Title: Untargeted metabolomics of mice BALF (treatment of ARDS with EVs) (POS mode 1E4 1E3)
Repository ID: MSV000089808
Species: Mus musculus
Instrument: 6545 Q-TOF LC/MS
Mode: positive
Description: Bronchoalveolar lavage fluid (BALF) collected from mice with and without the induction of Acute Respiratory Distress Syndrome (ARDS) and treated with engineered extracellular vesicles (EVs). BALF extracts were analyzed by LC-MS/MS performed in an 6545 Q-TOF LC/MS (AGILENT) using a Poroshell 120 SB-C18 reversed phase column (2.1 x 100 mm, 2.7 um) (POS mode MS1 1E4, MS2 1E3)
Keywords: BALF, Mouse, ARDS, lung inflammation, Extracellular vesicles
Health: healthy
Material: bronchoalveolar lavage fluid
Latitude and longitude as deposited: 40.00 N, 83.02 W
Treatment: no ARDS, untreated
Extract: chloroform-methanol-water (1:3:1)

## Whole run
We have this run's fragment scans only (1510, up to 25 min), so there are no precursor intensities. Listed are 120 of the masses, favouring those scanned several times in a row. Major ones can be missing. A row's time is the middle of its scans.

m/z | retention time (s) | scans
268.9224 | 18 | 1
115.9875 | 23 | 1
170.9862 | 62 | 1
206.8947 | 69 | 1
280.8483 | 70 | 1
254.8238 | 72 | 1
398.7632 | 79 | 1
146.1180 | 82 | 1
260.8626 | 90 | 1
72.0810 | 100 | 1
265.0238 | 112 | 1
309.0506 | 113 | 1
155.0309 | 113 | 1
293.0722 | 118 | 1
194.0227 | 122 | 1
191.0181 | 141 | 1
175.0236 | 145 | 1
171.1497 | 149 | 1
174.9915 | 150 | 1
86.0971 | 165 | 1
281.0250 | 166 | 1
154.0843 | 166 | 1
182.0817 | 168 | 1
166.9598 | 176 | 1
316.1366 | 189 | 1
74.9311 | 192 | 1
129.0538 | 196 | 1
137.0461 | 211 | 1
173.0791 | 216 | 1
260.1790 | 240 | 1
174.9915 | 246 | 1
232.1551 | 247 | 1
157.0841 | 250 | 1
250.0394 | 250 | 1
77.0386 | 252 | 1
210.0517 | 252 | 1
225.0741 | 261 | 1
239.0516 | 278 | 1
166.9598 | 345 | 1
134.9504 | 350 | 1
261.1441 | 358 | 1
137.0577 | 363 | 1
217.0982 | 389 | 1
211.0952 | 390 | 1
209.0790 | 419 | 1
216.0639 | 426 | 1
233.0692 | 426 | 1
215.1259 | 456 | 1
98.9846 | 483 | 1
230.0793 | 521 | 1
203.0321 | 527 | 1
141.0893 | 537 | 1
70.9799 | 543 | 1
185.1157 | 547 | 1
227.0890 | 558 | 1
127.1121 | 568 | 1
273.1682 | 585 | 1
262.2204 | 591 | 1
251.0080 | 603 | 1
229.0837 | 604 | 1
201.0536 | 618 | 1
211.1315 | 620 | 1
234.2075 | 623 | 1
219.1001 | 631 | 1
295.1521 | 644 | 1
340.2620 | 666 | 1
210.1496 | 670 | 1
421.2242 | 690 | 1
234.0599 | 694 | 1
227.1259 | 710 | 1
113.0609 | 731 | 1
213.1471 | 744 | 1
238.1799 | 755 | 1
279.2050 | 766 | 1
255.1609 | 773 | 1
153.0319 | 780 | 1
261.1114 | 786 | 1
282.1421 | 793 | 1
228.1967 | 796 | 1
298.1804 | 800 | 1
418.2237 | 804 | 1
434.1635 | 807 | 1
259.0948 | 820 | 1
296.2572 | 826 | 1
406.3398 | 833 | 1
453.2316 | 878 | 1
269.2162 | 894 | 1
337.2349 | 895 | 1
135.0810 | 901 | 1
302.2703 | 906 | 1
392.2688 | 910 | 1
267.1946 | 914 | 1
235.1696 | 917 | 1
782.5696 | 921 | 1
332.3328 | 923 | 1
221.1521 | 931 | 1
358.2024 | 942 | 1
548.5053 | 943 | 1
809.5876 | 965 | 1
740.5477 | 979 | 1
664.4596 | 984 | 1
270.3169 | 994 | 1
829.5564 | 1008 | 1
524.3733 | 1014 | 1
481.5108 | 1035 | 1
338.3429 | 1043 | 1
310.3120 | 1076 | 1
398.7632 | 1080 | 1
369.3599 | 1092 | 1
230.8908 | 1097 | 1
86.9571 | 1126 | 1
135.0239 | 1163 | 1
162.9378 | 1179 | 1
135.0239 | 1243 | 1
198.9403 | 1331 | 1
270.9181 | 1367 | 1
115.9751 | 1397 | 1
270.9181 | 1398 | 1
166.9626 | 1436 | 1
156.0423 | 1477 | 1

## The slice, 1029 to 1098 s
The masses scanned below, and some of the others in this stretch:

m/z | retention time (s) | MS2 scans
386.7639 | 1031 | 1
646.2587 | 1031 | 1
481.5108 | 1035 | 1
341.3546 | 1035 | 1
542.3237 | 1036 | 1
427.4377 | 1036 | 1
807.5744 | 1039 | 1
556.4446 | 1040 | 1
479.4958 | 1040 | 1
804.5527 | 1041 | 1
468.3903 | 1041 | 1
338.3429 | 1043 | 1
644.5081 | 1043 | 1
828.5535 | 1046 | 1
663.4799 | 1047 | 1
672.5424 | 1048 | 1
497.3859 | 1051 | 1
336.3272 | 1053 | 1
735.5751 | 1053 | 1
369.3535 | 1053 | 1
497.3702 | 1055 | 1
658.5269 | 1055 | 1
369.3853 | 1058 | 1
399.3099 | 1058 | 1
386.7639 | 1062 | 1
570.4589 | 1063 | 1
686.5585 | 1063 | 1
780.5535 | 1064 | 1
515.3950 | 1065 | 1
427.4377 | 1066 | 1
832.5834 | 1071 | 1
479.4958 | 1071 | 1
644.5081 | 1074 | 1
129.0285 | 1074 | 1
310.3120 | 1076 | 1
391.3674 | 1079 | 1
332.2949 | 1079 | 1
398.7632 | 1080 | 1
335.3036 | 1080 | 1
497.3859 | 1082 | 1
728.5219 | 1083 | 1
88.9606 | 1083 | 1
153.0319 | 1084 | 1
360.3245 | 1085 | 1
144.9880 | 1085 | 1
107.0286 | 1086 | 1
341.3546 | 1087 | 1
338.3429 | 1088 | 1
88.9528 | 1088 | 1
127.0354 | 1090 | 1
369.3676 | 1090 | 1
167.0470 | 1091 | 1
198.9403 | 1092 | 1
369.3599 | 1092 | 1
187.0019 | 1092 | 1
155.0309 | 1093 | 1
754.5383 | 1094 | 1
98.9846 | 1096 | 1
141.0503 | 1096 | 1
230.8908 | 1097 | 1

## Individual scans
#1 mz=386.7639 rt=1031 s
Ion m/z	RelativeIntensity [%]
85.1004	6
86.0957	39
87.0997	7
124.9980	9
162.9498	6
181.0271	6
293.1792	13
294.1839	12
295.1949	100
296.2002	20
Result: No formula scored well. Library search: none.

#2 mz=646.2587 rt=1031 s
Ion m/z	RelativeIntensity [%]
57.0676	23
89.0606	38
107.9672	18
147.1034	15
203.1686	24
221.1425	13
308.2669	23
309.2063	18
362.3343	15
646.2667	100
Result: No formula scored well. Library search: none.

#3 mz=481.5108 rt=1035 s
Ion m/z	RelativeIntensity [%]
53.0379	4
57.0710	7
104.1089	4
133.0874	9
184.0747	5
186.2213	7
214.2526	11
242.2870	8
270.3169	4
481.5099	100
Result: No formula scored well. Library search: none.

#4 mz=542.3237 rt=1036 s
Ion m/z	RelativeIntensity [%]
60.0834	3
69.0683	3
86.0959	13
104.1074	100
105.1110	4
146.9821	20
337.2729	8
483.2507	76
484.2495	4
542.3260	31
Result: C26H50NNaO7P+; most likely C26H50NO7P as [M+Na]+. No structure assigned. Class: Glycerophospholipids.
Annotated peaks:
542.3260 C26H50NNaO7P+ precursor
483.2507 C23H41NaO7P+ (C3H9N lost)
146.9821 C2H5NaO4P+
104.1074 C5H14NO+
86.0959 C5H12N+

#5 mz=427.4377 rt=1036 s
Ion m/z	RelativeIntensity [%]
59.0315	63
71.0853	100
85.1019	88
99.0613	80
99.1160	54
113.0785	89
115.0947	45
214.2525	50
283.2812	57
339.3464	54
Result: No formula scored well. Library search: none.

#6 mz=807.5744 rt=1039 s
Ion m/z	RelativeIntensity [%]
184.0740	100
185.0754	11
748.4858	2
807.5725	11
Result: Probably PC 38:6, C46H80NO8P, as [M+H]+. The selected precursor is its M+1 isotope peak.

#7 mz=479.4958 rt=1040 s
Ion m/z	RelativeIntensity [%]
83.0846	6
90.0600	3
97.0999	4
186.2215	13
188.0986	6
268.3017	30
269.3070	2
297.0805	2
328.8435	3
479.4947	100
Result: Best ion formula, uncertain: C31H63N2O+. This scan alone may not settle the call.

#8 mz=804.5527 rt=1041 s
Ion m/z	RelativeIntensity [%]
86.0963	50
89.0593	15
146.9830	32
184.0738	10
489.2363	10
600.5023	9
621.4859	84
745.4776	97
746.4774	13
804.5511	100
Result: C44H80NNaO8P+; most likely C44H80NO8P as [M+Na]+. No structure assigned. Class: Glycerophospholipids.
Annotated peaks:
804.5511 C44H80NNaO8P+ precursor
745.4776 C41H71NaO8P+ (C3H9N lost)
489.2363 C25H39NaO6P+
86.0963 C5H12N+

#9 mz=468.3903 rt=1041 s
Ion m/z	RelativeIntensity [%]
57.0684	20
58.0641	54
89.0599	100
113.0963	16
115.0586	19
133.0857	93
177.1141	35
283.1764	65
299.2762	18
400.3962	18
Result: Best ion formula, uncertain: C24H54NO7+. This scan alone may not settle the call.
Annotated peaks:
283.1764 C12H27O7+ (C12H27N lost)
113.0963 C7H13O+

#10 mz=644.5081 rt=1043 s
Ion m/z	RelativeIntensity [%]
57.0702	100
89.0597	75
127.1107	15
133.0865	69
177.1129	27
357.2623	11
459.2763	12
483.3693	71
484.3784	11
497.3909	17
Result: No formula scored well. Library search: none.

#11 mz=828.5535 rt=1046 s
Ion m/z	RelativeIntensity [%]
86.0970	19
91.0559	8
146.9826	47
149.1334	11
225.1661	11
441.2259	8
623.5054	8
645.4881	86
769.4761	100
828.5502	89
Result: C46H80NNaO8P+; most likely C46H80NO8P as [M+Na]+. No structure assigned. Class: Glycerophospholipids.
Annotated peaks:
828.5502 C46H80NNaO8P+ precursor
769.4761 C43H71NaO8P+ (C3H9N lost)
623.5054 C41H67O4+
149.1334 C11H17+
146.9826 C2H5NaO4P+
86.0970 C5H12N+

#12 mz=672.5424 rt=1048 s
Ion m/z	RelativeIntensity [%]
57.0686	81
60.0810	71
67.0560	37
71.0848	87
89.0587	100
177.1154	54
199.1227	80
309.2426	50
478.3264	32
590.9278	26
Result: Best ion formula, uncertain: C38H74NO8+.

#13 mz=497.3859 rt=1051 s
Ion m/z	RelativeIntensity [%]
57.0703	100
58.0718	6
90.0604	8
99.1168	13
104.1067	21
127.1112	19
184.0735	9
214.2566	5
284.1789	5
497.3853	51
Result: No formula scored well. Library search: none.

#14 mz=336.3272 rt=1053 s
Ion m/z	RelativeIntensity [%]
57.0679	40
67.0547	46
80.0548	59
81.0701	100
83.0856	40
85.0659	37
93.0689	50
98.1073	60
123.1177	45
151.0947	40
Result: Composition C22H42NO+; not identified further.

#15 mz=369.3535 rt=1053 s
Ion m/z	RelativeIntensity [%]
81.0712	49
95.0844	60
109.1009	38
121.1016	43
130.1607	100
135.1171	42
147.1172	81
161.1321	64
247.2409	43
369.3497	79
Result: Composition C27H45+; not identified further. Class: Steroids and steroid derivatives.
Ranked candidates for C27H46O [M+H-H2O]+:
Cholesterol, CC(C)CCCC(C)C1CCC2C3CC=C4CC(O)CCC4(C)C3CCC12C (0.26)
5alpha-cholest-7-en-3beta-ol, CC(C)CCCC(C)C1CCC2C3=CCC4CC(O)CCC4(C)C3CCC21C (0.09)
CC(C)CCCC(C)C1C(O)CC2C3CC=C4CCCCC4(C)C3CCC21C (0.06)
something else (0.59)
Annotated peaks:
369.3497 C27H45+ precursor
247.2409 C18H31+ (C9H14 lost)
161.1321 C12H17+
147.1172 C11H15+
135.1171 C10H15+
121.1016 C9H13+
109.1009 C8H13+

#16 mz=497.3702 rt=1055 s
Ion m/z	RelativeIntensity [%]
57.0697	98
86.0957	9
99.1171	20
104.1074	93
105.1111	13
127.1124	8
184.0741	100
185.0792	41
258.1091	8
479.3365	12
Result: No formula scored well. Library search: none.

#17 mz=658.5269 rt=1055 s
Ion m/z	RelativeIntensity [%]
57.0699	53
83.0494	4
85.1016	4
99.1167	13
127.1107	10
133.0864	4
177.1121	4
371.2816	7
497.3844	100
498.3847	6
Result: [M+NH4]+ of C37H68O8; a weak lead is CCCCC(CC)C(=O)OCC(COC(=O)C(CC)CCCC)(COC(=O)C(CC)CCCC)COC(=O)C(CC)CCCC or something close to it. Class: Carboxylic acids and derivatives.
Ranked candidates for C37H68O8 [M+NH4]+:
CCCCC(CC)C(=O)OCC(COC(=O)C(CC)CCCC)(COC(=O)C(CC)CCCC)COC(=O)C(CC)CCCC (0.36)
CCCC(CCC)C(=O)OCC(COC(=O)C(CCC)CCC)(COC(=O)C(CCC)CCC)COC(=O)C(CCC)CCC (0.13)
CC(C)C(C(=O)OCC(COC(=O)C(C(C)C)C(C)C)(COC(=O)C(C(C)C)C(C)C)COC(=O)C(C(C)C)C(C)C)C(C)C (0.05)
[3-octanoyloxy-2,2-bis(octanoyloxymethyl)propyl] octanoate, CCCCCCCC(=O)OCC(COC(=O)CCCCCCC)(COC(=O)CCCCCCC)COC(=O)CCCCCCC (0.04)
something else (0.42)
Annotated peaks:
497.3844 C29H53O6+ (C8H19NO2 lost)
99.1167 C7H15+
85.1016 C6H13+
57.0699 C4H9+

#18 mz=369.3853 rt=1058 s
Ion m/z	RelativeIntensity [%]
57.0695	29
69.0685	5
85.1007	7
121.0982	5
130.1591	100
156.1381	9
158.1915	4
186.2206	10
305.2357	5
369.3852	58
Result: C23H49N2O+; most likely C23H48N2O as [M+H]+. No structure assigned. Class: Organic carbonic acids and derivatives.
Ranked candidates for C23H48N2O [M+H]+:
CCCCCCCCCCCCCCNC(=O)N(CCCC)CCCC (in silico) (0.14)
something else (0.86)
Annotated peaks:
369.3852 C23H49N2O+ precursor
156.1381 C9H18NO+
130.1591 C8H20N+
85.1007 C6H13+
57.0695 C4H9+

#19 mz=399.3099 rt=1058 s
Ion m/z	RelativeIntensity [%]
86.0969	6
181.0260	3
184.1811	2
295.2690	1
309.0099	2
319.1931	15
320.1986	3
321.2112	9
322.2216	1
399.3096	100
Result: No formula scored well. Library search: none.

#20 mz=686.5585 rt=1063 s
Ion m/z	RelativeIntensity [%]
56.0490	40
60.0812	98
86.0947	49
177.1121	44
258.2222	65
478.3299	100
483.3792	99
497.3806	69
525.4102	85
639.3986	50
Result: Composition C39H76NO8+; not identified further. This scan alone may not settle the call.

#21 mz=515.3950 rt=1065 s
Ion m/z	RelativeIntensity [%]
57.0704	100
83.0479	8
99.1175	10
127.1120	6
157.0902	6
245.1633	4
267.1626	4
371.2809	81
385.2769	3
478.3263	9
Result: No formula scored well. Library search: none.

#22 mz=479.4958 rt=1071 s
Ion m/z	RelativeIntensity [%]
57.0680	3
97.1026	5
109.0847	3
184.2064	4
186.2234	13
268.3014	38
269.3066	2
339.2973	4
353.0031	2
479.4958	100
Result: Composition C31H63N2O+; not identified further. This scan alone may not settle the call.

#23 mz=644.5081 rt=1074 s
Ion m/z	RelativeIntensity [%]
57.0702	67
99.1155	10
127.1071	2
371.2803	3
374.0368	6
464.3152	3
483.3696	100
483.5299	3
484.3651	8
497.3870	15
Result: Ranked ion formulas (unconfirmed): C43H66NO3+ 0.19. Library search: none.

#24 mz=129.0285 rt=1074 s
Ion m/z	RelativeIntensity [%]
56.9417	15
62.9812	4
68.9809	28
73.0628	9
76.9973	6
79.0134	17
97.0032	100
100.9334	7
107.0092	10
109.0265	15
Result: Likely inorganic or metal-containing ion. This scan alone may not settle the call.

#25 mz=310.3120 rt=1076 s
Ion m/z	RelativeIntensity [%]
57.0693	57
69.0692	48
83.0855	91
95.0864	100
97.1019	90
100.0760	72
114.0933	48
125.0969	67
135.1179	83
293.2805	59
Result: A weak lead: FA 20:1 amide, C20H39NO, [M+H]+.
Annotated peaks:
125.0969 C8H13O+ (C12H27N lost)
100.0760 C5H10NO+
97.1019 C7H13+
95.0864 C7H11+
83.0855 C6H11+
69.0692 C5H9+
57.0693 C4H9+

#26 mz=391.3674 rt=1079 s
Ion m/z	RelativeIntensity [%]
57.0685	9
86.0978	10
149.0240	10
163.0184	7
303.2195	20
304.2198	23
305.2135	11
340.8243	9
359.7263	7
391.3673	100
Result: Best ion formula, uncertain: C23H48N2NaO+. Another ion of the same compound would help confirm this.

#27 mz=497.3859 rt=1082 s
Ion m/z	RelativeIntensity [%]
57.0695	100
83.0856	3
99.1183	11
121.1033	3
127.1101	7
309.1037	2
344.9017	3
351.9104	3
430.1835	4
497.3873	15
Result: Ranked ion formulas (unconfirmed): C29H53O6+ 0.41. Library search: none.

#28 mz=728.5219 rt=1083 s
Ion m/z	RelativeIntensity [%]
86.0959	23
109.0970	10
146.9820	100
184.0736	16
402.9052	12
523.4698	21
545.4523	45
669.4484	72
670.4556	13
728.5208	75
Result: C38H76NNaO8P+; most likely C38H76NO8P as [M+Na]+. No structure assigned. Class: Glycerophospholipids.
Annotated peaks:
728.5208 C38H76NNaO8P+ precursor
669.4484 C35H67NaO8P+ (C3H9N lost)
545.4523 C33H62NaO4+ (C5H14NO4P lost)
146.9820 C2H5NaO4P+
86.0959 C5H12N+

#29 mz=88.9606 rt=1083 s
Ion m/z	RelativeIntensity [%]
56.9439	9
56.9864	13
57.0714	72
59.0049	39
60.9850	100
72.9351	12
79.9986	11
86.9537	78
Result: Likely inorganic or metal-containing ion.

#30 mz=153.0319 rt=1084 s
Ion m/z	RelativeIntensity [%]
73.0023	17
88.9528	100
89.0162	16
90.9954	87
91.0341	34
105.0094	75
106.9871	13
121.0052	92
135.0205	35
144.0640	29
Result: Best ion formula, uncertain: C4H10O4P+.
Annotated peaks:
135.0205 C4H8O3P+ (H2O lost)
121.0052 C3H6O3P+ (CH4O lost)

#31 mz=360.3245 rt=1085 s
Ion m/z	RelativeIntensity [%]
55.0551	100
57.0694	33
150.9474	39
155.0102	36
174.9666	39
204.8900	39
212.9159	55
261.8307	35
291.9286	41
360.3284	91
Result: No formula scored well. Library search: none.

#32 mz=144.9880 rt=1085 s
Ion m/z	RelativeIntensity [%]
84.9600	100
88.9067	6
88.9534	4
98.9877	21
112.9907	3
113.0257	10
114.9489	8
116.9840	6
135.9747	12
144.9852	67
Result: Likely inorganic or metal-containing ion.

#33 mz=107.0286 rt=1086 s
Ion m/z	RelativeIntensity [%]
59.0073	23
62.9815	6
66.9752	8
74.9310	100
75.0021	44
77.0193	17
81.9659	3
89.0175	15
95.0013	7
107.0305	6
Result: Losses from the precursor: H2O to 89.0175, CH4O to 75.0021. No formula scored well. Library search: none.

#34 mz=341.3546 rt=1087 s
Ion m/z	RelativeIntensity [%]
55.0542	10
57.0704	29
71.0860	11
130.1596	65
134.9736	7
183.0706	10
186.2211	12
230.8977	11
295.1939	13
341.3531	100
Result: Best ion formula, uncertain: C21H45N2O+.
Ranked candidates for C21H44N2O [M+H]+:
1-dodecyl-3-(2,2,3,3-tetramethylbutyl)urea, CCCCCCCCCCCCNC(=O)NCC(C)(C)C(C)(C)C (0.19)
1-dodecyl-3-octylurea, CCCCCCCCCCCCNC(=O)NCCCCCCCC (0.09)
something else (0.72)
Annotated peaks:
341.3531 C21H45N2O+ precursor
186.2211 C12H28N+ (C9H17NO lost)
130.1596 C8H20N+
71.0860 C5H11+
57.0704 C4H9+
55.0542 C4H7+

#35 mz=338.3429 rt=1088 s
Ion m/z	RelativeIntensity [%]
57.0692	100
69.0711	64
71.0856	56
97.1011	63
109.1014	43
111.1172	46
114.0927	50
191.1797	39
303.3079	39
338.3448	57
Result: No formula scored well. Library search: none.

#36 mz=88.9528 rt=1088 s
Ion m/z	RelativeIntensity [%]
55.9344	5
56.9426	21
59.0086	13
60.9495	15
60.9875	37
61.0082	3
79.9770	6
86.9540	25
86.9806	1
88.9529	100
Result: Likely inorganic or metal-containing ion.

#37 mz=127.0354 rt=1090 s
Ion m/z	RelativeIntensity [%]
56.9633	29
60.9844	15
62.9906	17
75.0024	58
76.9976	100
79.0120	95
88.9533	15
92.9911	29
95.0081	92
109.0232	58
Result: Probably not a sample metabolite as such: magnesium adduct ion, MgC3H7N2O2+.

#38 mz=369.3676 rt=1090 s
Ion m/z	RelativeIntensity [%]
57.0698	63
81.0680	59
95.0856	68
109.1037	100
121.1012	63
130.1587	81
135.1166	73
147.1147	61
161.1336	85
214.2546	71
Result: No formula scored well. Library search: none.

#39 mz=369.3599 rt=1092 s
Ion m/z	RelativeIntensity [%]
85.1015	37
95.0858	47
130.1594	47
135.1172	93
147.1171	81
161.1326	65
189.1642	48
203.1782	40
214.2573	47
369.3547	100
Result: Ranked ion formulas (unconfirmed): C21H45N4O+ 0.23. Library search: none.

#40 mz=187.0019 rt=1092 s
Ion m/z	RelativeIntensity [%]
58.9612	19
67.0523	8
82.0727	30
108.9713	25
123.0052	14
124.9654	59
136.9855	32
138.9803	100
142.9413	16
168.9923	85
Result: Likely inorganic or metal-containing ion.

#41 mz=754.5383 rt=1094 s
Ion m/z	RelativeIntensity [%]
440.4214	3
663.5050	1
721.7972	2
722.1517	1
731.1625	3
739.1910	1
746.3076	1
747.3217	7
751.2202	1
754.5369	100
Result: Best ion formula, uncertain: C40H78NNaO8P+.

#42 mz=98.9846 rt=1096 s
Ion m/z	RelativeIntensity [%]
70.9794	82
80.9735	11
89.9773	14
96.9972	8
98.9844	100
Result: Likely inorganic or metal-containing ion. This scan alone may not settle the call.

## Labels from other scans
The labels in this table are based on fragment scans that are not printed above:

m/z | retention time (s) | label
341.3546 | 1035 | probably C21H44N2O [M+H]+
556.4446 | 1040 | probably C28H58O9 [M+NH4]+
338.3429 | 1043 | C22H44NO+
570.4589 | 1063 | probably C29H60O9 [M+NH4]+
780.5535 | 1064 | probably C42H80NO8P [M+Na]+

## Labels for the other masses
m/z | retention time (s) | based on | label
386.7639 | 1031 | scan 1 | unassigned
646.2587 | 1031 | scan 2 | unassigned
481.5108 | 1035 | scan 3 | unassigned
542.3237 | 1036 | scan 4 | probably C26H50NO7P [M+Na]+
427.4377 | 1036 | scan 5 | unassigned
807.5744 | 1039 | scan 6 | perhaps an isotope peak of C46H81NO8P+
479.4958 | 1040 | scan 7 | tentatively C31H63N2O+
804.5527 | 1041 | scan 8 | probably C44H80NO8P [M+Na]+
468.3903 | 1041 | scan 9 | tentatively C24H54NO7+
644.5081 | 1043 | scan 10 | unassigned
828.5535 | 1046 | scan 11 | probably C46H80NO8P [M+Na]+
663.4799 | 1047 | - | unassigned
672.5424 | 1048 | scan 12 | tentatively C38H74NO8+
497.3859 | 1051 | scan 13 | unassigned
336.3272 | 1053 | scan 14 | probably C22H42NO+
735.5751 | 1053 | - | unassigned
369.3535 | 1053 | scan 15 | C27H45+
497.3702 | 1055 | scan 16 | unassigned
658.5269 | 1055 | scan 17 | tentatively CCCCC(CC)C(=O)OCC(COC(=O)C(CC)CCCC)(COC(=O)C(CC)CCCC)COC(=O)C(CC)CCCC or an isomer, C37H68O8 [M+NH4]+, usually a lab contaminant
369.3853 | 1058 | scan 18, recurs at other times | probably C23H48N2O [M+H]+ (perhaps background, or a peak's tail)
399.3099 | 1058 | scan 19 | unassigned
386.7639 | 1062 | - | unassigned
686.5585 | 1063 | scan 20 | probably C39H76NO8+
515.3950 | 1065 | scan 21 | unassigned
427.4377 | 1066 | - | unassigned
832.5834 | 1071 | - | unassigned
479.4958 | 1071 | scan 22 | probably C31H63N2O+
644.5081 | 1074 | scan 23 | unassigned
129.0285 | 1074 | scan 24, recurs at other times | probably an inorganic or metal-containing ion (perhaps background, or a peak's tail)
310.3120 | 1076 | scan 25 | tentatively FA 20:1 amide, C20H39NO [M+H]+
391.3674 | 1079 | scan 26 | tentatively C23H48N2NaO+
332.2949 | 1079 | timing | probably [M+Na]+ of the molecule that gives 310.3120 (tentatively FA 20:1 amide)
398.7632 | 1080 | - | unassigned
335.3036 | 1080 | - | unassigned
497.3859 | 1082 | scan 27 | unassigned
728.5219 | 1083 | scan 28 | probably C38H76NO8P [M+Na]+
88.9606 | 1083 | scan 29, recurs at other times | probably an inorganic or metal-containing ion (perhaps background, or a peak's tail)
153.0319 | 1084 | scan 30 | tentatively C4H10O4P+
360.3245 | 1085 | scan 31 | unassigned
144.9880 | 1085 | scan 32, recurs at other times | probably an inorganic or metal-containing ion (perhaps background, or a peak's tail)
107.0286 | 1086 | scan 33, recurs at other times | unassigned (perhaps background, or a peak's tail)
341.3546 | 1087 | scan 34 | tentatively C21H45N2O+
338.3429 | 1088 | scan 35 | unassigned
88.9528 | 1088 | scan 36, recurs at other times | probably an inorganic or metal-containing ion (perhaps background, or a peak's tail)
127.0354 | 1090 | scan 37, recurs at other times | probably a magnesium adduct ion (perhaps background, or a peak's tail)
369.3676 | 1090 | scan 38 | unassigned
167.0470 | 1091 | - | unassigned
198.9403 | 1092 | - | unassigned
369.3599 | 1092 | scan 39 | unassigned
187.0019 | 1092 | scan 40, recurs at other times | probably an inorganic or metal-containing ion (perhaps background, or a peak's tail)
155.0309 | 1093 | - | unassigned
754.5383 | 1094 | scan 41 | tentatively C40H78NNaO8P+
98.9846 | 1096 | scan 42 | probably an inorganic or metal-containing ion
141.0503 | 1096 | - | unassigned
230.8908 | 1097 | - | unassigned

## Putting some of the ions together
- At 1076 s, 2 masses probably come from one molecule, tentatively FA 20:1 amide (C20H39NO): 310.3120 [M+H]+ and 332.2949 [M+Na]+.